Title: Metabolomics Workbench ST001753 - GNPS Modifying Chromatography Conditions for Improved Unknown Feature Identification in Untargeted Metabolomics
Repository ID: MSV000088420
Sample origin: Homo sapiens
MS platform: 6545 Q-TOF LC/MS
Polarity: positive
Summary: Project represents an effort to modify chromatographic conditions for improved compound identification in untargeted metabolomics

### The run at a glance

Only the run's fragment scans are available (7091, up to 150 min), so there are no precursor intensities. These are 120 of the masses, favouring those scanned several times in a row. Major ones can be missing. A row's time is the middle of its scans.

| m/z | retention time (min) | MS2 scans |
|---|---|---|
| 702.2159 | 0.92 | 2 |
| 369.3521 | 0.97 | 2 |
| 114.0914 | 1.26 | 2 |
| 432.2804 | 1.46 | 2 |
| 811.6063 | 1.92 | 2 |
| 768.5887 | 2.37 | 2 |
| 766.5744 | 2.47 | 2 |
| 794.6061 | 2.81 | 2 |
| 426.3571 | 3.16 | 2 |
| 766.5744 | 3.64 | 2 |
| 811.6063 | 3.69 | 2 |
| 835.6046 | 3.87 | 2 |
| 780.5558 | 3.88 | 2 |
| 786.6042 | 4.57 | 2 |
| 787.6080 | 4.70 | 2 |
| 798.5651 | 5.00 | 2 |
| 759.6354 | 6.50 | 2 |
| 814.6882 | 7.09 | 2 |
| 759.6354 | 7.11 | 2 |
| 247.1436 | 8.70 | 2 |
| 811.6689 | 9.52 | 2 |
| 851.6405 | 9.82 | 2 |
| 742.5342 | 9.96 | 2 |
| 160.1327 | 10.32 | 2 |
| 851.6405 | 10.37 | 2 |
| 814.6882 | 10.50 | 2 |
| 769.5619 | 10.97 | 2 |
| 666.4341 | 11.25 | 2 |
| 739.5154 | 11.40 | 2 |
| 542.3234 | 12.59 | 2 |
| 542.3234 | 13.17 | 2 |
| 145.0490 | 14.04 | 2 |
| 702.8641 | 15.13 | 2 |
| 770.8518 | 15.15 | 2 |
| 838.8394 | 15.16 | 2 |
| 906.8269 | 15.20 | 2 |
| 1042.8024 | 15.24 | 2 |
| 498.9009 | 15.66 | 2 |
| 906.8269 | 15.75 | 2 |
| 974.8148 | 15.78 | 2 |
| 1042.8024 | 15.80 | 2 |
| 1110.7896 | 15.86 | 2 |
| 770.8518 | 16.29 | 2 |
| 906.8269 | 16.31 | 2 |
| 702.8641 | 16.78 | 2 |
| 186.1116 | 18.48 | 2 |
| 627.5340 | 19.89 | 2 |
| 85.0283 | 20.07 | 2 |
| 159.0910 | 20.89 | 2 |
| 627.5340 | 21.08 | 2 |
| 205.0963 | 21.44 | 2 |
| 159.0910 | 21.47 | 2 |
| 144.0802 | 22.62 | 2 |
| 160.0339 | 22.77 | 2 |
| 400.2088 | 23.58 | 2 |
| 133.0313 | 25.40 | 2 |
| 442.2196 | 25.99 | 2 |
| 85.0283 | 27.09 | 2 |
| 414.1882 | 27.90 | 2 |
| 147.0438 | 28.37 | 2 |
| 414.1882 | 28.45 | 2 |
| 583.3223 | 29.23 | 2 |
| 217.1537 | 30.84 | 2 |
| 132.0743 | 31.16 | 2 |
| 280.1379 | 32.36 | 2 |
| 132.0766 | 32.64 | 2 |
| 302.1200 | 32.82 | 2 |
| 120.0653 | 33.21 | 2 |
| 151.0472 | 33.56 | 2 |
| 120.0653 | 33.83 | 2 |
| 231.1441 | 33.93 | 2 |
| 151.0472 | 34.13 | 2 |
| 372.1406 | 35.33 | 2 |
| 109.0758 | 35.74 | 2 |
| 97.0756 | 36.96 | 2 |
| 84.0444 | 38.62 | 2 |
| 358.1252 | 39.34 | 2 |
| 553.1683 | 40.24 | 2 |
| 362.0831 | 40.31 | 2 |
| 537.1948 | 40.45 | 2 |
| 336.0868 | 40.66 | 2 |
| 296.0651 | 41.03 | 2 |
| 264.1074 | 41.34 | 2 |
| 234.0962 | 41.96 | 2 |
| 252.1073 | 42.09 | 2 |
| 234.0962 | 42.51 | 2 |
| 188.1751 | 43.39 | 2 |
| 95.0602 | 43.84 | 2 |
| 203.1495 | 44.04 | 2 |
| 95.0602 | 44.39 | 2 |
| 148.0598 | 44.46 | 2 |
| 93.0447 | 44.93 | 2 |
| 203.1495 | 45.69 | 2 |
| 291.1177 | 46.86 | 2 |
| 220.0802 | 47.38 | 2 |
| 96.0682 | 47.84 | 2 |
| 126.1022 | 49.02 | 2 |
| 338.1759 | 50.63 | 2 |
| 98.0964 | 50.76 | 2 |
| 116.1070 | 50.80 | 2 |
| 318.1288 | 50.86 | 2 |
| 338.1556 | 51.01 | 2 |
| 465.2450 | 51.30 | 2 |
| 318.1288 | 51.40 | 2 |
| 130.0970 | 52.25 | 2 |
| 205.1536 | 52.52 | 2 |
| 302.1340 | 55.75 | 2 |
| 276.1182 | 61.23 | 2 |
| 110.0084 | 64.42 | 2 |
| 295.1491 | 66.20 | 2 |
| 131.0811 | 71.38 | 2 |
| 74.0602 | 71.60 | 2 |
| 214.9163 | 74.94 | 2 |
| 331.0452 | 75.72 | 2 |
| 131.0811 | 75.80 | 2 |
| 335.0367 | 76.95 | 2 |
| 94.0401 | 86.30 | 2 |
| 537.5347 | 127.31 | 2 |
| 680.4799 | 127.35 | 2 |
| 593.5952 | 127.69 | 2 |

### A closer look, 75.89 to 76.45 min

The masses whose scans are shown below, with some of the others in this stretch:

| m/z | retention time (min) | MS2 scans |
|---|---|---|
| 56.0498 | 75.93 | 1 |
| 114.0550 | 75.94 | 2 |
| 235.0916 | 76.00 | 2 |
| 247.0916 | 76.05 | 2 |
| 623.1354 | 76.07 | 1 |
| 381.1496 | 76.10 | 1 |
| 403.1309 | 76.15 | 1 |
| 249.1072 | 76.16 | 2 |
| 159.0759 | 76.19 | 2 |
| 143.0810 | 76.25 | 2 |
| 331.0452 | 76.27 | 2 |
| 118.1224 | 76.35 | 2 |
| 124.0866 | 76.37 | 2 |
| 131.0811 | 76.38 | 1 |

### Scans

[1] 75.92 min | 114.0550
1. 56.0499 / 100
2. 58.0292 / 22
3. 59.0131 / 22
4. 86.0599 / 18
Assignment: Likely formula C5H7NO2 ([M+H]+, ion C5H8NO2+). Confidence 0.87.
Chance of each structure for C5H7NO2 [M+H]+:
  N-Methylsuccinimide, CN1C(=O)CCC1=O 0.09
  2-ethylidene-1,3-oxazolidin-4-one, CC=C1NC(=O)CO1 0.03
  something else 0.88
Annotated peaks:
  m/z 56.0499 C3H6N+ (C2H2O2 lost)
  m/z 58.0292 C2H4NO+ (C3H4O lost)
  m/z 59.0131 C2H3O2+ (C3H5N lost)
  m/z 86.0599 C4H8NO+ (CO lost)

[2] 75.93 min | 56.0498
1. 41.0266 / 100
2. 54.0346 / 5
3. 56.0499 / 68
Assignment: Best ion formula, uncertain: C3H6N+. Possibly formed in the source. Confidence 0.82.

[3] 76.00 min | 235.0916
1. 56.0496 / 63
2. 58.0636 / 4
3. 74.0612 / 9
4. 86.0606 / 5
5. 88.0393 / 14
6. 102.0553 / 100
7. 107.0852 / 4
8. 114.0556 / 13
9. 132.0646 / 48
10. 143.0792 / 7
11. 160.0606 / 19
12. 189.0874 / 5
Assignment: [M+H]+ of C8H14N2O6, probably Ethylenediaminetriacetic acid, O=C(O)CNCCN(CC(=O)O)CC(=O)O. Confidence 0.70. Likely class: Carboxylic acids and derivatives.
Chance of each structure for C8H14N2O6 [M+H]+:
  Ethylenediaminetriacetic acid, O=C(O)CNCCN(CC(=O)O)CC(=O)O 0.70
  something else 0.30
Annotated peaks:
  m/z 56.0496 C3H6N+
  m/z 74.0612 C3H8NO+
  m/z 86.0606 C4H8NO+
  m/z 88.0393 C3H6NO2+
  m/z 102.0553 C4H8NO2+ from *CCNCC(=O)O
  m/z 114.0556 C5H8NO2+
  m/z 132.0646 C5H10NO3+
  m/z 160.0606 C6H10NO4+ from *CCN(CC(=O)O)CC(=O)O
  m/z 189.0874 C7H13N2O4+ (CH2O2 lost)

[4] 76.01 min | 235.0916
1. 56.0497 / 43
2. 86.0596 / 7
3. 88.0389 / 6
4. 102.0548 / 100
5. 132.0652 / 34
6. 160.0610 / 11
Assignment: [M+H]+ of C8H14N2O6; best candidate, uncertain: Ethylenediaminetriacetic acid, O=C(O)CNCCN(CC(=O)O)CC(=O)O. Confidence 0.70. Likely class: Carboxylic acids and derivatives.
Chance of each structure for C8H14N2O6 [M+H]+:
  Ethylenediaminetriacetic acid, O=C(O)CNCCN(CC(=O)O)CC(=O)O 0.70
  something else 0.30
Annotated peaks:
  m/z 56.0497 C3H6N+
  m/z 86.0596 C4H8NO+
  m/z 88.0389 C3H6NO2+
  m/z 102.0548 C4H8NO2+
  m/z 132.0652 C5H10NO3+
  m/z 160.0610 C6H10NO4+ (C2H5NO2 lost)

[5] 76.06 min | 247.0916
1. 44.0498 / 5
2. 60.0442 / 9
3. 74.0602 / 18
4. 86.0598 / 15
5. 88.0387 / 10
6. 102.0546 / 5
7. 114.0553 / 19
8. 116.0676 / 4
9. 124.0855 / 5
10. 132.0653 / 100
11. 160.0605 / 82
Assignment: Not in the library, but it fragments like EDTA (O=C(O)CN(CCN(CC(=O)O)CC(=O)O)CC(=O)O) offset by -46.0055 = -CH2O2. Ion C9H15N2O6+, neutral C9H14N2O6. The link is tentative.
Annotated peaks:
  m/z 60.0442 C2H6NO+
  m/z 74.0602 C3H8NO+
  m/z 86.0598 C4H8NO+
  m/z 88.0387 C3H6NO2+
  m/z 102.0546 C4H8NO2+
  m/z 114.0553 C5H8NO2+
  m/z 132.0653 C5H10NO3+
  m/z 160.0605 C6H10NO4+ (C3H5NO2 lost)

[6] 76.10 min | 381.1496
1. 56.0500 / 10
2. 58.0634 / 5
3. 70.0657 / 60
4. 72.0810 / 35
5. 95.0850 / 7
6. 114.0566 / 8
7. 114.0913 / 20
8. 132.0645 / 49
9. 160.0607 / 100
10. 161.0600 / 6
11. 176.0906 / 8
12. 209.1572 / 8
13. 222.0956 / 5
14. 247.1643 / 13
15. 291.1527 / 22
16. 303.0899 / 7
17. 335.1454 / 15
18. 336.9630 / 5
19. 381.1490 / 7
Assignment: [M+H]+ of C14H24N2O10; best candidate, uncertain: EGTA, O=C(O)CN(CCOCCOCCN(CC(=O)O)CC(=O)O)CC(=O)O. Confidence 0.62. Likely class: Carboxylic acids and derivatives.
Chance of each structure for C14H24N2O10 [M+H]+:
  EGTA, O=C(O)CN(CCOCCOCCN(CC(=O)O)CC(=O)O)CC(=O)O 0.62
  O=COCN(CCOCCOCCN(CC(=O)O)CC(=O)O)COC=O 0.06
  CCN(CC(=O)O)C(OCCOC(C(=O)O)N(CC)CC(=O)O)C(=O)O 0.04
  CC(OCCN(CC(=O)O)CC(=O)O)OCCN(CC(=O)O)CC(=O)O 0.04
  C=C(OO)N(CCOCCOCCN(CC(=O)O)CC(=O)O)C(=C)OO 0.03
  something else 0.21
Annotated peaks:
  m/z 56.0500 C3H6N+
  m/z 70.0657 C4H8N+
  m/z 72.0810 C4H10N+
  m/z 95.0850 C7H11+
  m/z 114.0913 C6H12NO+
  m/z 132.0645 C5H10NO3+
  m/z 160.0607 C6H10NO4+
  m/z 161.0600 C10H9O2+
  m/z 176.0906 C7H14NO4+
  m/z 222.0956 C8H16NO6+
  m/z 247.1643 C11H23N2O4+
  m/z 291.1527 C12H23N2O6+ (C2H2O4 lost)
  m/z 335.1454 C13H23N2O8+ (CH2O2 lost)
  m/z 381.1490 C14H25N2O10+ precursor

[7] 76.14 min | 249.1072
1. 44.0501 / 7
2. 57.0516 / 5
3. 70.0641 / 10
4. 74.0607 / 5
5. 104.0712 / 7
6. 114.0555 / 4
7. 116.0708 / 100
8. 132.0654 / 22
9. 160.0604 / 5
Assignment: Tentatively 2-[2-[bis(carboxymethyl)amino]ethyl-methylamino]acetic acid, CN(CCN(CC(=O)O)CC(=O)O)CC(=O)O or a related isomer (C9H16N2O6, [M+H]+). Confidence 0.51. Likely class: Carboxylic acids and derivatives.
Chance of each structure for C9H16N2O6 [M+H]+:
  2-[2-[bis(carboxymethyl)amino]ethyl-methylamino]acetic acid, CN(CCN(CC(=O)O)CC(=O)O)CC(=O)O 0.30
  CC(NCCN(CC(=O)O)CC(=O)O)C(=O)O (in silico) 0.06
  something else 0.64
Annotated peaks:
  m/z 44.0501 C2H6N+
  m/z 70.0641 C4H8N+
  m/z 74.0607 C3H8NO+
  m/z 104.0712 C4H10NO2+
  m/z 114.0555 C5H8NO2+
  m/z 116.0708 C5H10NO2+
  m/z 132.0654 C5H10NO3+
  m/z 160.0604 C6H10NO4+ (C3H7NO2 lost)

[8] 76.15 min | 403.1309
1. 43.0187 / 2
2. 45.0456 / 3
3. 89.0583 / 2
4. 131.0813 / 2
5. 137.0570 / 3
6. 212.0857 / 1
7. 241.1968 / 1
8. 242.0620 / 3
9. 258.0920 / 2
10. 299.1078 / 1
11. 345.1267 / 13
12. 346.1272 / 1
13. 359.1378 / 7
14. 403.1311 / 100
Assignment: Elutes with scan 6, and together they fit one molecule, C14H24N2O10, as [M+H]+ there and [M+Na]+ here. [M+Na]+ of C14H24N2O10, probably EGTA, O=C(O)CN(CCOCCOCCN(CC(=O)O)CC(=O)O)CC(=O)O. Confidence 0.87. Likely class: Carboxylic acids and derivatives.
Chance of each structure for C14H24N2O10 [M+Na]+:
  EGTA, O=C(O)CN(CCOCCOCCN(CC(=O)O)CC(=O)O)CC(=O)O 0.87
  O=C(O)CN(CC(=O)O)CC(O)CCC(O)CN(CC(=O)O)CC(=O)O 0.04
  something else 0.09
Annotated peaks:
  m/z 43.0187 C2H3O+
  m/z 131.0813 C5H11N2O2+
  m/z 137.0570 C6H10NaO2+
  m/z 242.0620 C8H13NNaO6+
  m/z 403.1311 C14H24N2NaO10+ precursor

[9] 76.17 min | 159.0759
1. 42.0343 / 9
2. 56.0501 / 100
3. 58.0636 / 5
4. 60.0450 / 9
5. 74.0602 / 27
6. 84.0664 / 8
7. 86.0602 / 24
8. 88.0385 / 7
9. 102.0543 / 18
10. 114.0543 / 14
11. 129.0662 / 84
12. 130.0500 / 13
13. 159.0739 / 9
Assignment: Likely formula C6H10N2O3 ([M+H]+, ion C6H11N2O3+). Confidence 0.85.
Annotated peaks:
  m/z 42.0343 C2H4N+
  m/z 56.0501 C3H6N+
  m/z 60.0450 C2H6NO+ (C4H5NO2 lost)
  m/z 74.0602 C3H8NO+ (C3H3NO2 lost)
  m/z 86.0602 C4H8NO+ (C2H3NO2 lost)
  m/z 88.0385 C3H6NO2+ (C3H5NO lost)
  m/z 102.0543 C4H8NO2+ (C2H3NO lost)
  m/z 114.0543 C5H8NO2+ (CH3NO lost)
  m/z 129.0662 C5H9N2O2+ (CH2O lost)
  m/z 130.0500 C5H8NO3+ (CH3N lost)

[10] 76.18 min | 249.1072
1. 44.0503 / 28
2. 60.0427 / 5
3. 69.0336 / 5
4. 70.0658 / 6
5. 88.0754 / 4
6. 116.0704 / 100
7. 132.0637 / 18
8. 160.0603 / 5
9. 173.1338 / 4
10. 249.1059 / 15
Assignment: Likely formula C9H16N2O6 ([M+H]+, ion C9H17N2O6+). Confidence 0.96. Likely class: Carboxylic acids and derivatives.
Chance of each structure for C9H16N2O6 [M+H]+:
  2-[2-[bis(carboxymethyl)amino]ethyl-methylamino]acetic acid, CN(CCN(CC(=O)O)CC(=O)O)CC(=O)O 0.39
  CC(NCCN(CC(=O)O)CC(=O)O)C(=O)O (in silico) 0.03
  something else 0.58
Annotated peaks:
  m/z 44.0503 C2H6N+
  m/z 69.0336 C4H5O+
  m/z 70.0658 C4H8N+
  m/z 88.0754 C4H10NO+
  m/z 116.0704 C5H10NO2+
  m/z 160.0603 C6H10NO4+ (C3H7NO2 lost)
  m/z 249.1059 C9H17N2O6+ precursor

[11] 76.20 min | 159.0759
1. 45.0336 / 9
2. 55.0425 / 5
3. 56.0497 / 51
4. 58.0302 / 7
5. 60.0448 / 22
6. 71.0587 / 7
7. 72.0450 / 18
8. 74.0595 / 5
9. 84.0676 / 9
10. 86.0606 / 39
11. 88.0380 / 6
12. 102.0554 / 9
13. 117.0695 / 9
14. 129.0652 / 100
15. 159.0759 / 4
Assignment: Likely formula C6H10N2O3 ([M+H]+, ion C6H11N2O3+). Confidence 0.85.
Annotated peaks:
  m/z 45.0336 C2H5O+
  m/z 56.0497 C3H6N+
  m/z 60.0448 C2H6NO+ (C4H5NO2 lost)
  m/z 72.0450 C3H6NO+ (C3H5NO2 lost)
  m/z 74.0595 C3H8NO+ (C3H3NO2 lost)
  m/z 86.0606 C4H8NO+ (C2H3NO2 lost)
  m/z 88.0380 C3H6NO2+ (C3H5NO lost)
  m/z 102.0554 C4H8NO2+ (C2H3NO lost)
  m/z 129.0652 C5H9N2O2+ (CH2O lost)
  m/z 159.0759 C6H11N2O3+ precursor

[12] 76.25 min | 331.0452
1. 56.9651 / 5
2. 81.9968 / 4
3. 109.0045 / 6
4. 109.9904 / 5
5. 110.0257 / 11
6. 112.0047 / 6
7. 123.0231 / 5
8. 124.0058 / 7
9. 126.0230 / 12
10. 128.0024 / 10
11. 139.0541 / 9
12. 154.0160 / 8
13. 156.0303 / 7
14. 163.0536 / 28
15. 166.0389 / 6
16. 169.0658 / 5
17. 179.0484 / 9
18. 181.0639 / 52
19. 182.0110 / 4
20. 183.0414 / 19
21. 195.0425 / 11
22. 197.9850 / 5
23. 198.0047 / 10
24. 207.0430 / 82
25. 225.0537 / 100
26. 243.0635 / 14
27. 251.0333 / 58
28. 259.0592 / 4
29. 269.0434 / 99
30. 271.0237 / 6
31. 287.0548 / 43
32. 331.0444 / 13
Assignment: Reads as calcium adduct ion (CaC10H15N2O8+). Confidence 0.79.

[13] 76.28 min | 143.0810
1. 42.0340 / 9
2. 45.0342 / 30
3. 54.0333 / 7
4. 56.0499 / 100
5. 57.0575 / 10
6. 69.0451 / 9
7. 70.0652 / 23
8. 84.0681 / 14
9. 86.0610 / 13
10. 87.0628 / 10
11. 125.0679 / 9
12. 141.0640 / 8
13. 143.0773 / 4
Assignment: Composition C6H11N2O2+; not identified further. Confidence 1.00.
Annotated peaks:
  m/z 42.0340 C2H4N+
  m/z 45.0342 C2H5O+ (C4H6N2O lost)
  m/z 54.0333 C3H4N+ (C3H7NO2 lost)
  m/z 56.0499 C3H6N+ (C3H5NO2 lost)
  m/z 69.0451 C3H5N2+ (C3H6O2 lost)
  m/z 70.0652 C4H8N+ (C2H3NO2 lost)
  m/z 86.0610 C4H8NO+ (C2H3NO lost)

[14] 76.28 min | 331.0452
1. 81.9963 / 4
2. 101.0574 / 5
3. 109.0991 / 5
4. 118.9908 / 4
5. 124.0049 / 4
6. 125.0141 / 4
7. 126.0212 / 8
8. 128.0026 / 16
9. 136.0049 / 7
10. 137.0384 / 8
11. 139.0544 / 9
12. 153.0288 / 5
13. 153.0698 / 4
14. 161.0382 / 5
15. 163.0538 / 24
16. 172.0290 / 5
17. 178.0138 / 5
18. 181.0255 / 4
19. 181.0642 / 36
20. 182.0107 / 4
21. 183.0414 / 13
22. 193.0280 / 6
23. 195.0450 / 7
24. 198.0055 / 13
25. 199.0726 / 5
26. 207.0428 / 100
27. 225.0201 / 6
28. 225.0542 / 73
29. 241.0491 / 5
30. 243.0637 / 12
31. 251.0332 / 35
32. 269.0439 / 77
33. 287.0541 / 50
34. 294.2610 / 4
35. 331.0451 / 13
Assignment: Reads as calcium adduct ion (CaC10H15N2O8+). This scan alone may not settle the call. Confidence 0.78.

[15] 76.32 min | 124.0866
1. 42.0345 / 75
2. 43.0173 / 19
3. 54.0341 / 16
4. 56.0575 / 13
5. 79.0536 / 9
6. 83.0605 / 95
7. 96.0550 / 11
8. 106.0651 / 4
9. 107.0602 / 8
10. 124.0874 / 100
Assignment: Composition C6H10N3+; not identified further. Confidence 1.00.
Annotated peaks:
  m/z 42.0345 C2H4N+ (C4H6N2 lost)
  m/z 54.0341 C3H4N+ (C3H6N2 lost)
  m/z 83.0605 C4H7N2+ (C2H3N lost)
  m/z 96.0550 C4H6N3+ (C2H4 lost)
  m/z 107.0602 C6H7N2+ (NH3 lost)
  m/z 124.0874 C6H10N3+ precursor

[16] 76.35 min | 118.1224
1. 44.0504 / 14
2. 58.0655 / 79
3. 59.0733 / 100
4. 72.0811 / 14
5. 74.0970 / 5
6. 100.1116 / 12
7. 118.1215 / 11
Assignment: [M+H]+ of C6H15NO, probably N,N-Diethylethanolamine, CCN(CC)CCO. Confidence 0.80. Likely class: Organonitrogen compounds.
Chance of each structure for C6H15NO [M+H]+:
  N,N-Diethylethanolamine, CCN(CC)CCO 0.80
  something else 0.20
Annotated peaks:
  m/z 44.0504 C2H6N+ (C4H10O lost)
  m/z 58.0655 C3H8N+ (C3H8O lost)
  m/z 72.0811 C4H10N+ (C2H6O lost)
  m/z 74.0970 C4H12N+ (C2H4O lost)
  m/z 100.1116 C6H14N+ (H2O lost)
  m/z 118.1215 C6H16NO+ precursor

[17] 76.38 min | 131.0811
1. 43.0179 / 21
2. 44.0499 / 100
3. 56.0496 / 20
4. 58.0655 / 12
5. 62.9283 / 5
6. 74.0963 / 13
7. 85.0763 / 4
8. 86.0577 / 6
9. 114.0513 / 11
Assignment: Likely formula C5H10N2O2 ([M+H]+, ion C5H11N2O2+). Confidence 0.94.
Annotated peaks:
  m/z 43.0179 C2H3O+ (C3H8N2O lost)
  m/z 44.0499 C2H6N+ (C3H5NO2 lost)
  m/z 56.0496 C3H6N+ (C2H5NO2 lost)
  m/z 58.0655 C3H8N+ (C2H3NO2 lost)
  m/z 85.0763 C4H9N2+ (CH2O2 lost)

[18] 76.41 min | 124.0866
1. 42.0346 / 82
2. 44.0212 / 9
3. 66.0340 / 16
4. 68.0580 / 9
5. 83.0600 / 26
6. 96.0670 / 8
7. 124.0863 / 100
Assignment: Composition C6H10N3+; not identified further. Confidence 0.98.
Annotated peaks:
  m/z 42.0346 C2H4N+ (C4H6N2 lost)
  m/z 66.0340 C4H4N+ (C2H6N2 lost)
  m/z 83.0600 C4H7N2+ (C2H3N lost)
  m/z 124.0863 C6H10N3+ precursor

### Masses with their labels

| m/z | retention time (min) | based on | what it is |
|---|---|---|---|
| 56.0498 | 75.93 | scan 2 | tentatively C3H6N+ |
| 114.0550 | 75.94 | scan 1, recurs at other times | probably C5H7NO2 [M+H]+ (perhaps background, or a peak's tail) |
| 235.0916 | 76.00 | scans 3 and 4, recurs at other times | likely Ethylenediaminetriacetic acid, C8H14N2O6 [M+H]+ (perhaps background, or a peak's tail) |
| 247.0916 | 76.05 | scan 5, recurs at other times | C9H15N2O6+ (perhaps background, or a peak's tail) |
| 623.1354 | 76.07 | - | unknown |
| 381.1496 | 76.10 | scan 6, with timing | probably [M+H]+ of the molecule that gives 403.1309 (likely EGTA), usually a lab contaminant |
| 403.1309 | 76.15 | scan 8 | likely EGTA, C14H24N2O10 [M+Na]+, usually a lab contaminant |
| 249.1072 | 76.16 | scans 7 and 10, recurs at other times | tentatively 2-[2-[bis(carboxymethyl)amino]ethyl-methylamino]acetic acid or an isomer, C9H16N2O6 [M+H]+, usually a lab contaminant (perhaps background, or a peak's tail) |
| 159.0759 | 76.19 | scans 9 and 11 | probably C6H10N2O3 [M+H]+ |
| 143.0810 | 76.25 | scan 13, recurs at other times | C6H11N2O2+ (perhaps background, or a peak's tail) |
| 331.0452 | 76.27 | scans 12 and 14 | probably a calcium adduct ion |
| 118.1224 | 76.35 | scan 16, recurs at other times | likely N,N-Diethylethanolamine, C6H15NO [M+H]+, usually a lab contaminant (perhaps background, or a peak's tail) |
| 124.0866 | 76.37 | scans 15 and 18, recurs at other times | C6H10N3+ (perhaps background, or a peak's tail) |
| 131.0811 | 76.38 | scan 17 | probably C5H10N2O2 [M+H]+ |

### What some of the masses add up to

- At 76.15 min, 2 masses probably come from one molecule, likely EGTA (C14H24N2O10), usually a lab contaminant: 403.1309 [M+Na]+ and 381.1496 [M+H]+.